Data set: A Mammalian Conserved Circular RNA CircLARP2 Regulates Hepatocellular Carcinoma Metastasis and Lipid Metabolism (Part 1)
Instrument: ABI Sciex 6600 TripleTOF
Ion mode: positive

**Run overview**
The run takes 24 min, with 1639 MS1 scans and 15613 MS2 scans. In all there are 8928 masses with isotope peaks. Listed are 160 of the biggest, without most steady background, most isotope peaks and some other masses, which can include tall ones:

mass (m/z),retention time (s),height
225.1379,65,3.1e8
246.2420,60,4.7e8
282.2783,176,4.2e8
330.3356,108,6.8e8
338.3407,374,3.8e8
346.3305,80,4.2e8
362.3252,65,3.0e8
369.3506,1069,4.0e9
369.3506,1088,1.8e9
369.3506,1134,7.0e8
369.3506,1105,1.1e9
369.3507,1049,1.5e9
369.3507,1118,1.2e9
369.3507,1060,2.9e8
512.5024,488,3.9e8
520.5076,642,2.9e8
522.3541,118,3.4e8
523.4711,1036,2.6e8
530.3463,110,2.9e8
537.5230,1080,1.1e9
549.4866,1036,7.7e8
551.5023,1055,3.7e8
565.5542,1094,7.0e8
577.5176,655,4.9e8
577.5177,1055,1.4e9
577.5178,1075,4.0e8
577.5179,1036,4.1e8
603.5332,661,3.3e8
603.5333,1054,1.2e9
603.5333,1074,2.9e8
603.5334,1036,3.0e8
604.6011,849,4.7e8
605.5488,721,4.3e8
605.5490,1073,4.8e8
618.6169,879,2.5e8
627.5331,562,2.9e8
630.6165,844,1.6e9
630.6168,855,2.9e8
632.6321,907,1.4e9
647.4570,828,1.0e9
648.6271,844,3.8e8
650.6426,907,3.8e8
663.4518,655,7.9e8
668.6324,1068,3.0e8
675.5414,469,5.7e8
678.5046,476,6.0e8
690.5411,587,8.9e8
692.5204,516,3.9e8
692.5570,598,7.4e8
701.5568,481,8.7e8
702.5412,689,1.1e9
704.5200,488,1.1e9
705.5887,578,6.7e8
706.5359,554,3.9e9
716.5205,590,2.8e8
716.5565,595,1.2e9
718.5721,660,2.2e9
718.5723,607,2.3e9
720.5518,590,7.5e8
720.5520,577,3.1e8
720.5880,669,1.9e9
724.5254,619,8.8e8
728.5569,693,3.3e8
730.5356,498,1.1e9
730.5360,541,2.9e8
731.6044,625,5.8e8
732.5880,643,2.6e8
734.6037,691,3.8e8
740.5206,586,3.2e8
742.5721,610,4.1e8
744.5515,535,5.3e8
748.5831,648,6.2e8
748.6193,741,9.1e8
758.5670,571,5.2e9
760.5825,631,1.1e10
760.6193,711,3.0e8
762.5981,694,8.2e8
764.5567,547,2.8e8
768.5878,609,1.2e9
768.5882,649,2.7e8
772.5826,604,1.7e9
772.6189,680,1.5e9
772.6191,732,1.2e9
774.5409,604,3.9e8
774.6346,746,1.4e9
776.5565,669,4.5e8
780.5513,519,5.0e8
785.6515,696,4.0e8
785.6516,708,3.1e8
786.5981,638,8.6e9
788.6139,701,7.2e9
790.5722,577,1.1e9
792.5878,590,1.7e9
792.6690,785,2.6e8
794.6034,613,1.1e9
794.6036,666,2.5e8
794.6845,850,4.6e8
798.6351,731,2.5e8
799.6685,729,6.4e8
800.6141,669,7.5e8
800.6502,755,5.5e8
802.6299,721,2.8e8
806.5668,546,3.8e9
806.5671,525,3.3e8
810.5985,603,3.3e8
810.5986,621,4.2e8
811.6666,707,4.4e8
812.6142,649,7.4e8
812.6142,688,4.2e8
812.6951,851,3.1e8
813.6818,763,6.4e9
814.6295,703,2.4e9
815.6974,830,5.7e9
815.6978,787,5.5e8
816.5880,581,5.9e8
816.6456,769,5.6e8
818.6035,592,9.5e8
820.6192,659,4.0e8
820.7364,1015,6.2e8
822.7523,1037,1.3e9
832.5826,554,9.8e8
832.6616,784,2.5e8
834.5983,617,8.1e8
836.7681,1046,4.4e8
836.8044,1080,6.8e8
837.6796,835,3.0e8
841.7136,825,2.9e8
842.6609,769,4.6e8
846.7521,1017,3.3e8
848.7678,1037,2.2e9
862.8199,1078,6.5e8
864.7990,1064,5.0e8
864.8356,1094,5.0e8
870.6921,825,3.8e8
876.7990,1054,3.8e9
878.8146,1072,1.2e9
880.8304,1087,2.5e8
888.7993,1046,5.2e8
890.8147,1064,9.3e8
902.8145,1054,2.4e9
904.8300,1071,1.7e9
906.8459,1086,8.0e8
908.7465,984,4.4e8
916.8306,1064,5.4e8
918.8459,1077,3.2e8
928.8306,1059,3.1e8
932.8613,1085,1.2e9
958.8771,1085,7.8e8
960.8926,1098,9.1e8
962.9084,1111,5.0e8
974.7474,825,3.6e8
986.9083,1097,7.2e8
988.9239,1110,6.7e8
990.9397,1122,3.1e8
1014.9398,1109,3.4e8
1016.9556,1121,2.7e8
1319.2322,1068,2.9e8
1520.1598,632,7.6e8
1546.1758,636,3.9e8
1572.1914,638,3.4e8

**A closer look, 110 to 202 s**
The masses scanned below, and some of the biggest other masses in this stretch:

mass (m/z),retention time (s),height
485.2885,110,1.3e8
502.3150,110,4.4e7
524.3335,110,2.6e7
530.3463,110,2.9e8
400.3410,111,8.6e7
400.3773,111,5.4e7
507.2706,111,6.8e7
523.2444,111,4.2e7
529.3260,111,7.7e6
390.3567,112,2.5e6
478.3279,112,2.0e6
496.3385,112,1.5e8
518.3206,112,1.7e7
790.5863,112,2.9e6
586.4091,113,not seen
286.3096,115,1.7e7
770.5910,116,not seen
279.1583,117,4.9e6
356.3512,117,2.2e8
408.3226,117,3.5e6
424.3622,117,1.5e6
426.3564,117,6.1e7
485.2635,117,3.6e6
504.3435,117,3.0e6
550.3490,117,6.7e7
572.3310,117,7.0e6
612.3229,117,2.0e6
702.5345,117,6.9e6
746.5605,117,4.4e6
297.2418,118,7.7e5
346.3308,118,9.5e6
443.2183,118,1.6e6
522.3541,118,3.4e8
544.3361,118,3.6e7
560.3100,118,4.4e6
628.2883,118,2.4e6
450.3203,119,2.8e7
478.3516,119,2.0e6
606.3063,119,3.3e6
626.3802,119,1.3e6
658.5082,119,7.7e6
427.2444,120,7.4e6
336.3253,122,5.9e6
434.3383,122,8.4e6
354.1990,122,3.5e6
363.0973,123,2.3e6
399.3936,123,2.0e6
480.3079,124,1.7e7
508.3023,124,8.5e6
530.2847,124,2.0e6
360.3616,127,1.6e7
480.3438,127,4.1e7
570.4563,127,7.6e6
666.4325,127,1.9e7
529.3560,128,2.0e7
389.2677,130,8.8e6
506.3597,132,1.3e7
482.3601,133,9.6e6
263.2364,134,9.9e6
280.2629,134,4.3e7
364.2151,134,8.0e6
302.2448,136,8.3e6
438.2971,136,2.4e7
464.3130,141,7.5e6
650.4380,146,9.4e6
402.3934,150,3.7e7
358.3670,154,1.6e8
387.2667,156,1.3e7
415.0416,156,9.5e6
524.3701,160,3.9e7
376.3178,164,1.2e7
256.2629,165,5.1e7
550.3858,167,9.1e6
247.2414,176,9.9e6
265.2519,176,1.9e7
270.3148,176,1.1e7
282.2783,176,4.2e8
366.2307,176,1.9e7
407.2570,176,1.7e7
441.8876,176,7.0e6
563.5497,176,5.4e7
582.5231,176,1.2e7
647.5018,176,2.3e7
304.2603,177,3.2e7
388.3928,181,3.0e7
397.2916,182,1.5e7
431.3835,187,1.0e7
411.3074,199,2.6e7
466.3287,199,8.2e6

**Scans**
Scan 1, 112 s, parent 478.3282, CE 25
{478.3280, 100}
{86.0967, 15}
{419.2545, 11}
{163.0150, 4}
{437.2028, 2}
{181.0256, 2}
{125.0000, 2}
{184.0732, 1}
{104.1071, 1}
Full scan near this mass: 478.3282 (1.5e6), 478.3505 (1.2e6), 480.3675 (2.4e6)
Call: The ion is C24H49NO6P+.
Peak formulas, by exact mass: m/z 86.0967 C5H12N+ | m/z 104.1071 C5H14NO+ | m/z 125.0000 C2H6O4P+ | m/z 163.0150 C5H8O4P+ | m/z 181.0256 C5H10O5P+ | m/z 184.0732 C5H15NO4P+ | m/z 478.3280 C24H49NO6P+ precursor

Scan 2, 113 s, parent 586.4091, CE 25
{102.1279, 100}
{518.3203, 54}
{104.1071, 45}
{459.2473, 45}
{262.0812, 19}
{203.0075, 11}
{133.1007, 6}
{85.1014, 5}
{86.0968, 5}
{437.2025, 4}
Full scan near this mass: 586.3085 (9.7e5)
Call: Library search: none. No formula scored well. By mass alone: 133.1007 C10H13+, 104.1071 C5H14NO+, 102.1279 C6H16N+, 86.0968 C5H12N+, 85.1014 C6H13+.

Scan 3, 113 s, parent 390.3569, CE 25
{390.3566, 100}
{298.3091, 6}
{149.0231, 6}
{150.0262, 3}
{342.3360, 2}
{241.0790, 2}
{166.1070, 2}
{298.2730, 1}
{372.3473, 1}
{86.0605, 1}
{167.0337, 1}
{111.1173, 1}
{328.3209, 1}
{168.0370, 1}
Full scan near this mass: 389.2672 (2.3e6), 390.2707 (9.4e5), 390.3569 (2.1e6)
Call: Tentative composition C22H48NO4+. Another ion of the same compound would help confirm this.

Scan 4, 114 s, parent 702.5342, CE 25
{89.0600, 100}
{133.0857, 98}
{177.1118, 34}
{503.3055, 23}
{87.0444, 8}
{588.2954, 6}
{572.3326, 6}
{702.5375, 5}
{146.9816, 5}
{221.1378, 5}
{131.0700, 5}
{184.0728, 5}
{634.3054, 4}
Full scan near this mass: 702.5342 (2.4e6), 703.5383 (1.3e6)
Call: Likely formula C35H72O12 ([M+NH4]+, ion C35H76NO12+). Likely class: Organooxygen compounds.
Peak formulas, by exact mass: m/z 87.0444 C4H7O2+ | m/z 89.0600 C4H9O2+ | m/z 131.0700 C6H11O3+ | m/z 133.0857 C6H13O3+ | m/z 177.1118 C8H17O4+ | m/z 221.1378 C10H21O5+ | m/z 503.3055 C22H47O12+ | m/z 702.5375 C35H76NO12+ precursor
Chance of each structure for C35H72O12 [M+NH4]+: CCCCCCCCCCCCCOCCOCCOCCOCCOCCOCCOCCOCCOCCOCCOCCO, p=0.46 | CC(C)CCCCCCCCCCOCCOCCOCCOCCOCCOCCOCCOCCOCCOCCOCCO, p=0.04 | other, p=0.50

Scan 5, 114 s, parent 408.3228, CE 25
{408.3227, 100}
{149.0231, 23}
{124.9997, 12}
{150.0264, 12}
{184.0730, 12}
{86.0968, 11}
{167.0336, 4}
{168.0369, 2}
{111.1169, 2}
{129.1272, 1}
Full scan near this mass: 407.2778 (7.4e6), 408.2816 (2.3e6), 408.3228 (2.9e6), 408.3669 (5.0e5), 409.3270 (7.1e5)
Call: The ion is C21H47NO4P+.

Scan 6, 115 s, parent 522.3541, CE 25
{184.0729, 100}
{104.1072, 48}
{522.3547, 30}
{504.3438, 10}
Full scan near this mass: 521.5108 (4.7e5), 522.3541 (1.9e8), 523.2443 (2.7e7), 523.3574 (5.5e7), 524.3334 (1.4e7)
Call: [M+H]+ of LPC 18:1, C26H52NO7P (rule-based lipid annotation).
Peak formulas, by exact mass: m/z 104.1072 C5H14NO+ | m/z 184.0729 C5H15NO4P+ | m/z 504.3438 C26H51NO6P+ (loss of H2O) | m/z 522.3547 C26H53NO7P+ precursor

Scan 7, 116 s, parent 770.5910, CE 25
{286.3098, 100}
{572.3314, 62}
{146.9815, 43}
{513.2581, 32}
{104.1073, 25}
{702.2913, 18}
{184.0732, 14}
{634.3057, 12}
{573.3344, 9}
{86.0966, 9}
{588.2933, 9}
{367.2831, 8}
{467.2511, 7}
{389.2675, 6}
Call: Tentative composition C47H80NO7+. Some main peaks are unassigned, so the spectrum may be mixed.

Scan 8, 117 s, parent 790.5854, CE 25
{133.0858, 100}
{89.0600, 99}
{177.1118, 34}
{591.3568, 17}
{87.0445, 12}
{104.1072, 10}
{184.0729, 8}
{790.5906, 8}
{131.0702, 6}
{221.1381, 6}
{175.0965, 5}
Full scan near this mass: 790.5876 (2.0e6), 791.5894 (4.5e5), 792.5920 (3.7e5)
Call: Likely formula C39H80O14 ([M+NH4]+, ion C39H84NO14+). Likely class: Organooxygen compounds.
Peak formulas, by exact mass: m/z 87.0445 C4H7O2+ | m/z 89.0600 C4H9O2+ | m/z 131.0702 C6H11O3+ | m/z 133.0858 C6H13O3+ | m/z 175.0965 C8H15O4+ | m/z 177.1118 C8H17O4+ | m/z 221.1381 C10H21O5+ | m/z 790.5906 C39H84NO14+ precursor

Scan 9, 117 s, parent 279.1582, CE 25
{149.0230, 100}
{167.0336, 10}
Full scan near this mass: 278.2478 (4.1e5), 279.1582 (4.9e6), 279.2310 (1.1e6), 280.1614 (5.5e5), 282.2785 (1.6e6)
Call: Tentative composition C16H23O4+. Likely class: Benzene and substituted derivatives.
Peak formulas, by exact mass: m/z 149.0230 C8H5O3+ | m/z 167.0336 C8H7O4+
Chance of each structure for C16H22O4 [M+H]+: O=C1CCC2(CC1)OOC1(O2)C2CC3CC(C2)CC1C3, p=0.13 | Dibutyl phthalate, CCCCOC(=O)c1ccccc1C(=O)OCCCC, p=0.04 | Diisobutyl phthalate, CC(C)COC(=O)c1ccccc1C(=O)OCC(C)C, p=0.03 | other, p=0.80

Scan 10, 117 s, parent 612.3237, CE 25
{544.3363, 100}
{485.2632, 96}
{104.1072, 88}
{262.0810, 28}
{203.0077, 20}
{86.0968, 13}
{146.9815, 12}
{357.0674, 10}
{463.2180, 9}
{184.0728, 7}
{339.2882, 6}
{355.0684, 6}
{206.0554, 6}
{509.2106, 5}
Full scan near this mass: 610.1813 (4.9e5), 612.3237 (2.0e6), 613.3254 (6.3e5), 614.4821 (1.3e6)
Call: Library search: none. No formula scored well. By mass alone: 104.1072 C5H14NO+, 86.0968 C5H12N+.

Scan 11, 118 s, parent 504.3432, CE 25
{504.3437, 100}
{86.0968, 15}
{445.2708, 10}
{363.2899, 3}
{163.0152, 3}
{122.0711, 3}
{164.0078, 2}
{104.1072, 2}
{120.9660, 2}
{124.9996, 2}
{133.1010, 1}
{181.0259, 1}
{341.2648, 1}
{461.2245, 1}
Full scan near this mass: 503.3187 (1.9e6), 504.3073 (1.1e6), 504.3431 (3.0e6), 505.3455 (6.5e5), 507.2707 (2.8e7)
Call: Tentative composition C26H51NO6P+. Likely class: Glycerophospholipids.
Peak formulas, by exact mass: m/z 86.0968 C5H12N+ | m/z 104.1072 C5H14NO+ | m/z 124.9996 C2H6O4P+ | m/z 133.1010 C10H13+ | m/z 163.0152 C5H8O4P+ | m/z 181.0259 C5H10O5P+ | m/z 363.2899 C23H39O3+ | m/z 445.2708 C23H42O6P+ (loss of C3H9N) | m/z 504.3437 C26H51NO6P+ precursor

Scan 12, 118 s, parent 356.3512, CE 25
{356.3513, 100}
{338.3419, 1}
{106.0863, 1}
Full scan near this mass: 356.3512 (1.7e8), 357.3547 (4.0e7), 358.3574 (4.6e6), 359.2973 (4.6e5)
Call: Tentative composition C22H46NO2+. A better scan would help confirm this.
Peak formulas, by exact mass: m/z 338.3419 C22H44NO+ (loss of H2O) | m/z 356.3513 C22H46NO2+ precursor

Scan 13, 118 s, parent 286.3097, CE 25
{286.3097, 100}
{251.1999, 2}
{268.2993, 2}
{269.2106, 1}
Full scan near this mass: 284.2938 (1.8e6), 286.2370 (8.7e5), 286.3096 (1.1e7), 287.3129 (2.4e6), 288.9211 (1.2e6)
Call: The ion is C18H40NO+. A better scan would help confirm this.

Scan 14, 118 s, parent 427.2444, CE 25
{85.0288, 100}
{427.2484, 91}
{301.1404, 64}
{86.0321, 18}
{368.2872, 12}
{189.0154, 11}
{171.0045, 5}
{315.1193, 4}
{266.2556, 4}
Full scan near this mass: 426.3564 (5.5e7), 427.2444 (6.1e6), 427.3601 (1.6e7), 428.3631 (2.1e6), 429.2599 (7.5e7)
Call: Likely formula C24H36O5 ([M+Na]+, ion C24H36NaO5+). The spectrum may be mixed.
Peak formulas, by exact mass: m/z 85.0288 C4H5O2+ | m/z 189.0154 C8H6NaO4+ | m/z 301.1404 C16H22NaO4+ | m/z 427.2484 C24H36NaO5+ precursor
Chance of each structure for C24H36O5 [M+Na]+: 2-O-octanoyl 1-O-octyl benzene-1,2-dicarboxylate, CCCCCCCCOC(=O)c1ccccc1C(=O)OC(=O)CCCCCCC, p=0.18 | other, p=0.82

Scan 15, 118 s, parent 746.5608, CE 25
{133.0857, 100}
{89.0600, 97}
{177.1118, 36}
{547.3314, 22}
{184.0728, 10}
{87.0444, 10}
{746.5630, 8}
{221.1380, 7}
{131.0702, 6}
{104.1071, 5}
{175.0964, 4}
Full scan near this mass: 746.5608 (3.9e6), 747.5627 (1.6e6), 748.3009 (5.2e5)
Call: Tentative composition C37H80NO13+. Likely class: Organooxygen compounds.
Peak formulas, by exact mass: m/z 87.0444 C4H7O2+ | m/z 89.0600 C4H9O2+ | m/z 131.0702 C6H11O3+ | m/z 133.0857 C6H13O3+ | m/z 175.0964 C8H15O4+ | m/z 177.1118 C8H17O4+ | m/z 221.1380 C10H21O5+ | m/z 547.3314 C24H51O13+ | m/z 746.5630 C37H80NO13+ precursor
Chance of each structure for C37H76O13 [M+NH4]+: CCCCCCCCCCCCCOCCOCCOCCOCCOCCOCCOCCOCCOCCOCCOCCOCCO, p=0.16 | CCCCCCCCCCCC(C)OCCOCCOCCOCCOCCOCCOCCOCCOCCOCCOCCOCCO (in silico), p=0.06 | other, p=0.78

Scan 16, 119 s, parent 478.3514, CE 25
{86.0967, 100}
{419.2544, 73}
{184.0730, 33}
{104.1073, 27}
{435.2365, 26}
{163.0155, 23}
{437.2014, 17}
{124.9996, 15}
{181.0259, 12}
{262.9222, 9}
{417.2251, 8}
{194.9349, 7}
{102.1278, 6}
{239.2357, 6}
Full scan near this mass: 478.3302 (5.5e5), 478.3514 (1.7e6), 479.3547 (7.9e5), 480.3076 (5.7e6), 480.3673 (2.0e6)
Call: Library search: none. No formula scored well. By mass alone: 104.1073 C5H14NO+, 102.1278 C6H16N+, 86.0967 C5H12N+.

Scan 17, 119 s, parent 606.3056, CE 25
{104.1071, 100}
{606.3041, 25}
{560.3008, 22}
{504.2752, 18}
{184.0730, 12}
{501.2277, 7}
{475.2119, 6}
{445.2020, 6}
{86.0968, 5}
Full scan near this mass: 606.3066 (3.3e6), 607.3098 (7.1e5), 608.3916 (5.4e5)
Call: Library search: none. Ranked ion formulas (unconfirmed): C35H44NO8+ 0.66. If right, neutral C35H43NO8, [M+H]+. Under C35H44NO8+: assigned ions: 560.3008 C34H42NO6+, 504.2752 C31H38NO5+, 501.2277 C31H33O6+, 475.2119 C29H31O6+, 445.2020 C28H29O5+, 104.1071 C5H14NO+, 86.0968 C5H12N+. Losses from the precursor: CH2O2 to 560.3008.

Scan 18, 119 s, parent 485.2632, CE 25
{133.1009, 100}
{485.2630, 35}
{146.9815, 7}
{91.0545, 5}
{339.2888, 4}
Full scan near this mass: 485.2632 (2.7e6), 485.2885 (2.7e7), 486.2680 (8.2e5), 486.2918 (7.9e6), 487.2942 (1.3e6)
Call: Tentative composition C23H43NaO7P+. Another ion of the same compound would help confirm this. The spectrum may be mixed.
Peak formulas, by exact mass: m/z 91.0545 C7H7+ | m/z 133.1009 C10H13+ | m/z 146.9815 C2H5NaO4P+ | m/z 339.2888 C21H39O3+ | m/z 485.2630 C23H43NaO7P+ precursor

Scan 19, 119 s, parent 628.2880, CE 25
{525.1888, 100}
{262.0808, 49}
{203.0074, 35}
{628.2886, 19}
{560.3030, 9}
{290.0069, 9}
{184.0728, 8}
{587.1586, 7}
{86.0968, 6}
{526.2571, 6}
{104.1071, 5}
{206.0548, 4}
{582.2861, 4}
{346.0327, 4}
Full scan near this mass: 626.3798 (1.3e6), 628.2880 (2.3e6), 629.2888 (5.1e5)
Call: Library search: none. Ranked ion formulas (unconfirmed): C25H52NNaO11PS+ 0.15. By mass alone: 86.0968 C5H12N+.

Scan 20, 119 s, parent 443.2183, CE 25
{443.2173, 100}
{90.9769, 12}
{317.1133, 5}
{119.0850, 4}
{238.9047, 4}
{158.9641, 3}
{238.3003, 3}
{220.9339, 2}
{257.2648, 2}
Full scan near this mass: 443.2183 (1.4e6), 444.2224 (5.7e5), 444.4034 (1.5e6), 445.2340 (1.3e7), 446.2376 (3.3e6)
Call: Comes out with scan 14, and together they fit one molecule, C24H36O5, as [M+Na]+ there and [M+K]+ here. So this ion is probably C24H36KO5+.

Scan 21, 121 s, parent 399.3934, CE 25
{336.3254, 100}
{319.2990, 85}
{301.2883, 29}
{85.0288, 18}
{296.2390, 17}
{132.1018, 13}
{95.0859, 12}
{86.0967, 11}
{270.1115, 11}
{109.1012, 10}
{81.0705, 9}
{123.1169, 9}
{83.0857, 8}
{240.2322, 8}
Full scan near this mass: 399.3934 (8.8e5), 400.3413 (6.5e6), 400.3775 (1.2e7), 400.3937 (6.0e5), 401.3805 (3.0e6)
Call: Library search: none. No formula scored well. By mass alone: 132.1018 C6H14NO2+, 123.1169 C9H15+, 109.1012 C8H13+, 95.0859 C7H11+, 86.0967 C5H12N+, 85.0288 C4H5O2+, 83.0857 C6H11+.

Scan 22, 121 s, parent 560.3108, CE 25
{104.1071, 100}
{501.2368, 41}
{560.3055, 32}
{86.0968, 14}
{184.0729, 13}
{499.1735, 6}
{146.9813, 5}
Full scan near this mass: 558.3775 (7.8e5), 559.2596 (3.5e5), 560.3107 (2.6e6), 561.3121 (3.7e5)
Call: Elutes with scan 6, and the two masses fit one molecule, C26H52NO7P, as [M+H]+ there and [M+K]+ here. Likely the lipid LPC 18:1 (C26H52NO7P, [M+K]+).
Peak formulas, by exact mass: m/z 86.0968 C5H12N+ | m/z 104.1071 C5H14NO+ | m/z 501.2368 C23H43KO7P+ (loss of C3H9N) | m/z 560.3055 C26H52KNO7P+ precursor

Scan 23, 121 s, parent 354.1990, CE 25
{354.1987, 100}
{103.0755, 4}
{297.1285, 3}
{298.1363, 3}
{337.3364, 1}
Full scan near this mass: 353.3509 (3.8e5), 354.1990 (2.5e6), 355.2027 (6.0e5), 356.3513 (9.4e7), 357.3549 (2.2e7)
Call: Tentative composition C21H28N3S+.

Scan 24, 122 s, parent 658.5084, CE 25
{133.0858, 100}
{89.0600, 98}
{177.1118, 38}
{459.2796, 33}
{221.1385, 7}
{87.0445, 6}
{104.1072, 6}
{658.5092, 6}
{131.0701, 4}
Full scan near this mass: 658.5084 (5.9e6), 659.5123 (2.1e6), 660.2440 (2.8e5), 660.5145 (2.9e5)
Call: Likely formula C33H68O11 ([M+NH4]+, ion C33H72NO11+). Likely class: Organooxygen compounds.
Peak formulas, by exact mass: m/z 87.0445 C4H7O2+ | m/z 89.0600 C4H9O2+ | m/z 131.0701 C6H11O3+ | m/z 133.0858 C6H13O3+ | m/z 177.1118 C8H17O4+ | m/z 221.1385 C10H21O5+ | m/z 459.2796 C20H43O11+ | m/z 658.5092 C33H72NO11+ precursor
Chance of each structure for C33H68O11 [M+NH4]+: C13-Alcohol-10-ethoxylate, CCCCCCCCCCCCCOCCOCCOCCOCCOCCOCCOCCOCCOCCOCCO, p=0.23 | CCCCCCCCCCCC(C)OCCOCCOCCOCCOCCOCCOCCOCCOCCOCCO, p=0.20 | CC(C)CCCCCCCCCCOCCOCCOCCOCCOCCOCCOCCOCCOCCOCCO, p=0.05 | other, p=0.52

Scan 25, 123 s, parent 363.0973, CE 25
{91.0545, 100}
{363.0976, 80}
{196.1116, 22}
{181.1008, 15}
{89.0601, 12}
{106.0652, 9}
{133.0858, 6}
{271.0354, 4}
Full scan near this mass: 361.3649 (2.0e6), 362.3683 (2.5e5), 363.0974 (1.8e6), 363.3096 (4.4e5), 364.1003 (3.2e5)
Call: Likely formula C21H18N2S2 ([M+H]+, ion C21H19N2S2+). Likely class: Benzothiazoles.
Peak formulas, by exact mass: m/z 91.0545 C7H7+ | m/z 106.0652 C7H8N+ | m/z 181.1008 C14H13+ | m/z 196.1116 C14H14N+ | m/z 271.0354 C14H11N2S2+ (loss of C7H8) | m/z 363.0976 C21H19N2S2+ precursor
Chance of each structure for C21H18N2S2 [M+H]+: c1ccc(CN(Cc2ccccc2)Sc2nc3ccccc3s2)cc1, p=0.24 | other, p=0.76

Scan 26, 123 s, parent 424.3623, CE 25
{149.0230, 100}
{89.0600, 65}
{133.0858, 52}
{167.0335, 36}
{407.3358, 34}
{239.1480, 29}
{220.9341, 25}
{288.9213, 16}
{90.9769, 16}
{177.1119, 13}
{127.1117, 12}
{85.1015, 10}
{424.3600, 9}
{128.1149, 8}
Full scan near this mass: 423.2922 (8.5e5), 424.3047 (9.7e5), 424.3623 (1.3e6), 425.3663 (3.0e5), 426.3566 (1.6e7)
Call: The ion is C22H50NO6+.

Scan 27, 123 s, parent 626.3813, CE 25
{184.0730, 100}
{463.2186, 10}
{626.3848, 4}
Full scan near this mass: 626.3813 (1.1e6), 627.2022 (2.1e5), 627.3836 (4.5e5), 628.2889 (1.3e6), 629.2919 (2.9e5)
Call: Level 4: C33H57NO8P+.
Peak formulas, by exact mass: m/z 184.0730 C5H15NO4P+ | m/z 626.3848 C33H57NO8P+ precursor

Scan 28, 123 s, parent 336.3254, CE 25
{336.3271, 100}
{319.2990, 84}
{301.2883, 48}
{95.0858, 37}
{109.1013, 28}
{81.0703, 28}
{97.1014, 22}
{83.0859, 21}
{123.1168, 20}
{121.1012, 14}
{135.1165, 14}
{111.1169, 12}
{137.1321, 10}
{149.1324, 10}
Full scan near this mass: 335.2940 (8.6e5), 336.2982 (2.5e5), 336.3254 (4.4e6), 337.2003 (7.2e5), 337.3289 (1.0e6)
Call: The ion is C22H42NO+.
Peak formulas, by exact mass: m/z 81.0703 C6H9+ | m/z 83.0859 C6H11+ | m/z 95.0858 C7H11+ | m/z 97.1014 C7H13+ | m/z 109.1013 C8H13+ | m/z 111.1169 C8H15+ | m/z 121.1012 C9H13+ | m/z 123.1168 C9H15+ | m/z 135.1165 C10H15+ | m/z 137.1321 C10H17+ | m/z 149.1324 C11H17+ | m/z 301.2883 C22H37+ (loss of H2O + NH3) | m/z 319.2990 C22H39O+ (loss of NH3) | m/z 336.3271 C22H42NO+ precursor

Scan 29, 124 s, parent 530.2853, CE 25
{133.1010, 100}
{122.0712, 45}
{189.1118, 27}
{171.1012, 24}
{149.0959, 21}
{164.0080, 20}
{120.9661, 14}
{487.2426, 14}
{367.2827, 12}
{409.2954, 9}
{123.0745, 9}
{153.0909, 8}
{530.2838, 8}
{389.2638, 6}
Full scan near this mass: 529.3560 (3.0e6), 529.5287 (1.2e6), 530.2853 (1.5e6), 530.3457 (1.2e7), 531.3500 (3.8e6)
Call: Likely the lipid PE 19:1 (C24H46NO8P, [M+Na]+). Another ion of the same compound would help confirm this. The spectrum may be mixed.
Peak formulas, by exact mass: m/z 133.1010 C10H13+ | m/z 149.0959 C10H13O+ | m/z 153.0909 C9H13O2+ | m/z 164.0080 C2H8NNaO4P+ | m/z 171.1012 C9H15O3+ | m/z 189.1118 C9H17O4+ | m/z 367.2827 C20H40NaO4+ | m/z 487.2426 C22H41NaO8P+ (loss of C2H5N) | m/z 530.2838 C24H46NNaO8P+ precursor

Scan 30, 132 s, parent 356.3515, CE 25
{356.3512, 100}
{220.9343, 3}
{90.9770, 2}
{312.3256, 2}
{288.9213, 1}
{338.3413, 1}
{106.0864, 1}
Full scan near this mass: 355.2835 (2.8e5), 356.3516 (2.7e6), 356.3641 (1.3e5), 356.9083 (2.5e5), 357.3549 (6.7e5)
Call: Tentative composition C22H46NO2+.

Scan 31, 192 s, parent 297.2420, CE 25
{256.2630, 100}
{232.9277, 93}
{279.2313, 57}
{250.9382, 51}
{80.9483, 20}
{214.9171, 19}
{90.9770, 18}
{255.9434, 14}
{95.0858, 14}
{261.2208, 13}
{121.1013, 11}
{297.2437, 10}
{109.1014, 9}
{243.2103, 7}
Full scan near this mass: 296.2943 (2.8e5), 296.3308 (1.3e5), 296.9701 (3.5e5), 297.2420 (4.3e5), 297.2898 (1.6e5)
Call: The ion is C18H33O3+. Some main peaks are unassigned, so the spectrum may be mixed. The spectrum may be mixed.

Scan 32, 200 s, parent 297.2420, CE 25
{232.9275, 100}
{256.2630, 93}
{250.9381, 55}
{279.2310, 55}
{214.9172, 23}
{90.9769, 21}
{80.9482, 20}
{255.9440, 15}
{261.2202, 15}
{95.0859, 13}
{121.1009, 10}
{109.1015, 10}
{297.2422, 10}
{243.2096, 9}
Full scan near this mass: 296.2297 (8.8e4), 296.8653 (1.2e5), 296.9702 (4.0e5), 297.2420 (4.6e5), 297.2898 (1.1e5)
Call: Tentative composition C18H33O3+. Another ion of the same compound would help confirm this. Some main peaks are unassigned, so the spectrum may be mixed. The spectrum may be mixed.

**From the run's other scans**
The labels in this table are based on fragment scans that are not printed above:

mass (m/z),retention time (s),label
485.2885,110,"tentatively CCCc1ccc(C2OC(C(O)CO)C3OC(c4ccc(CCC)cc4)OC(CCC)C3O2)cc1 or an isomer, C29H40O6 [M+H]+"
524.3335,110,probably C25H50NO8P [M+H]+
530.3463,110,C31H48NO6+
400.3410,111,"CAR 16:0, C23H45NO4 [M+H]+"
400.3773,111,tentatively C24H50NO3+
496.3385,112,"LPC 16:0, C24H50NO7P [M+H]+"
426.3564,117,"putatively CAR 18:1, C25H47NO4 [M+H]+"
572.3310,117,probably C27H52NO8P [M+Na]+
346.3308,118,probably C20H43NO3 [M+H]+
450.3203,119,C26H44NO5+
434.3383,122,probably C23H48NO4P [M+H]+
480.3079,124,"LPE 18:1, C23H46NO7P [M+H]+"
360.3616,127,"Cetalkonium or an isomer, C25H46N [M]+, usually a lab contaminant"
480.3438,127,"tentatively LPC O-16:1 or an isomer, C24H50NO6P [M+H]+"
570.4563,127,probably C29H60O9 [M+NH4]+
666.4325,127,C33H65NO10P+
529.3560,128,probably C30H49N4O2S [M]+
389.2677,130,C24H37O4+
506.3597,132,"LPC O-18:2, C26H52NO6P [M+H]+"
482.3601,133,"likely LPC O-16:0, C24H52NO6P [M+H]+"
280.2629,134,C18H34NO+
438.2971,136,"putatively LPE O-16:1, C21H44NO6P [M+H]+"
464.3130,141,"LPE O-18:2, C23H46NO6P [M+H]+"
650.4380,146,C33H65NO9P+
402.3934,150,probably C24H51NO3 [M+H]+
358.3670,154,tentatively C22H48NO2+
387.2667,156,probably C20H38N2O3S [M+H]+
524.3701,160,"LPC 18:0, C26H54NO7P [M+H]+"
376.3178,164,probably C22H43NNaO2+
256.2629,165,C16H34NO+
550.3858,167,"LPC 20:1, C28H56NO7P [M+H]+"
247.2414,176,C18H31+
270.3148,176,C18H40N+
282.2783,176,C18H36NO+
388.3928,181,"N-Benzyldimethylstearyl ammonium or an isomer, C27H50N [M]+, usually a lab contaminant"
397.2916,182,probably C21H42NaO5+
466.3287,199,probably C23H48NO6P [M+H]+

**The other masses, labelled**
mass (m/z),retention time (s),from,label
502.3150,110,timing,probably [M+NH4]+ of the molecule that gives 485.2885 (C29H40O6)
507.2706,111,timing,probably [M+Na]+ of the molecule that gives 485.2885 (C29H40O6)
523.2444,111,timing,probably [M+K]+ of the molecule that gives 485.2885 (C29H40O6)
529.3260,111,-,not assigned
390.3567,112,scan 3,tentatively C22H48NO4+
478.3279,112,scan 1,C24H49NO6P+
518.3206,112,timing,probably [M+Na]+ of the molecule that gives 496.3385 (LPC 16:0)
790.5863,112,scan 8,probably C39H80O14 [M+NH4]+
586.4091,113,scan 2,not assigned
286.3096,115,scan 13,probably C18H40NO+
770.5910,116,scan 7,"tentatively C47H80NO7+ (the spectrum may be mixed) (not in the survey scan, so doubtful)"
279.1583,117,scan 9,tentatively C16H23O4+
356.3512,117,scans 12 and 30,tentatively C22H46NO2+
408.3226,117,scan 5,probably C21H47NO4P+
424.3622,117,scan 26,probably C22H50NO6+
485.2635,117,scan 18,tentatively C23H43NaO7P+ (the spectrum may be mixed)
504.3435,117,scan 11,tentatively C26H51NO6P+
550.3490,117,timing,probably [M+H]+ of the molecule that gives 572.3310 (C27H52NO8P)
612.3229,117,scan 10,not assigned
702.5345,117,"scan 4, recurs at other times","probably C35H72O12 [M+NH4]+ (perhaps background, or a peak's tail)"
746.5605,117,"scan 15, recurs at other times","tentatively C37H80NO13+ (perhaps background, or a peak's tail)"
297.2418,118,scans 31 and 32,probably C18H33O3+ (the spectrum may be mixed)
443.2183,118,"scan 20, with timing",probably [M+K]+ of the molecule that gives 427.2444 (C24H36O5)
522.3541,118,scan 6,"LPC 18:1, C26H52NO7P [M+H]+"
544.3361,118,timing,probably [M+Na]+ of the molecule that gives 522.3541 (LPC 18:1)
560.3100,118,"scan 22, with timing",probably [M+K]+ of the molecule that gives 522.3541 (LPC 18:1)
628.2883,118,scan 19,not assigned
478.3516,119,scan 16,not assigned
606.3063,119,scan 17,not assigned
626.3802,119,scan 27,C33H57NO8P+
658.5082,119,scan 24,probably C33H68O11 [M+NH4]+
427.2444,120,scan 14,probably C24H36O5 [M+Na]+ (the spectrum may be mixed)
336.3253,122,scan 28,C22H42NO+
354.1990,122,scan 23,tentatively C21H28N3S+
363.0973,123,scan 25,probably C21H18N2S2 [M+H]+
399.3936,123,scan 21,not assigned
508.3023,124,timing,probably [M+H]+ of the molecule that gives 530.2847 (likely PE 19:1)
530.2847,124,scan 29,"likely PE 19:1, C24H46NO8P [M+Na]+ (the spectrum may be mixed)"
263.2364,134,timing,probably [M+H-NH3]+ of the molecule that gives 280.2629 (C18H33NO)
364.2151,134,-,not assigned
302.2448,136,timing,probably [M+Na]+ of the molecule that gives 280.2629 (C18H33NO)
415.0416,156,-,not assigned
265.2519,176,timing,probably [M+H-NH3]+ of the molecule that gives 282.2783 (C18H35NO)
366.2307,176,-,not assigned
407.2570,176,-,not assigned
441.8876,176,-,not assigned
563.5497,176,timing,probably [2M+H]+ of the molecule that gives 282.2783 (C18H35NO)
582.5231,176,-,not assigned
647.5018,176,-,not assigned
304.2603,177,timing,probably [M+Na]+ of the molecule that gives 282.2783 (C18H35NO)
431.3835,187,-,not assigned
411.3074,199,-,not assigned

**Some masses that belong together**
- At 110 s, 4 masses probably come from one molecule, tentatively CCCc1ccc(C2OC(C(O)CO)C3OC(c4ccc(CCC)cc4)OC(CCC)C3O2)cc1 or an isomer (C29H40O6): 485.2885 [M+H]+, 507.2706 [M+Na]+, 502.3150 [M+NH4]+ and 523.2444 [M+K]+.
- At 112 s, 2 masses probably come from one molecule, LPC 16:0 (C24H50NO7P): 496.3385 [M+H]+ and 518.3206 [M+Na]+.
- At 117 s, 2 masses probably come from one molecule, C27H52NO8P: 572.3310 [M+Na]+ and 550.3490 [M+H]+.
- At 118 s, 3 masses probably come from one molecule, LPC 18:1 (C26H52NO7P): 522.3541 [M+H]+, 544.3361 [M+Na]+ and 560.3100 [M+K]+.
- At 120 s, 2 masses probably come from one molecule, C24H36O5: 427.2444 [M+Na]+ and 443.2183 [M+K]+.
- At 124 s, 2 masses probably come from one molecule, likely PE 19:1 (C24H46NO8P): 530.2847 [M+Na]+ and 508.3023 [M+H]+.
- At 134 s, 3 masses probably come from one molecule, C18H33NO: 280.2629 [M+H]+, 302.2448 [M+Na]+ and 263.2364 [M+H-NH3]+.
- At 176 s, 4 masses probably come from one molecule, C18H35NO: 282.2783 [M+H]+, 304.2603 [M+Na]+, 563.5497 [2M+H]+ and 265.2519 [M+H-NH3]+.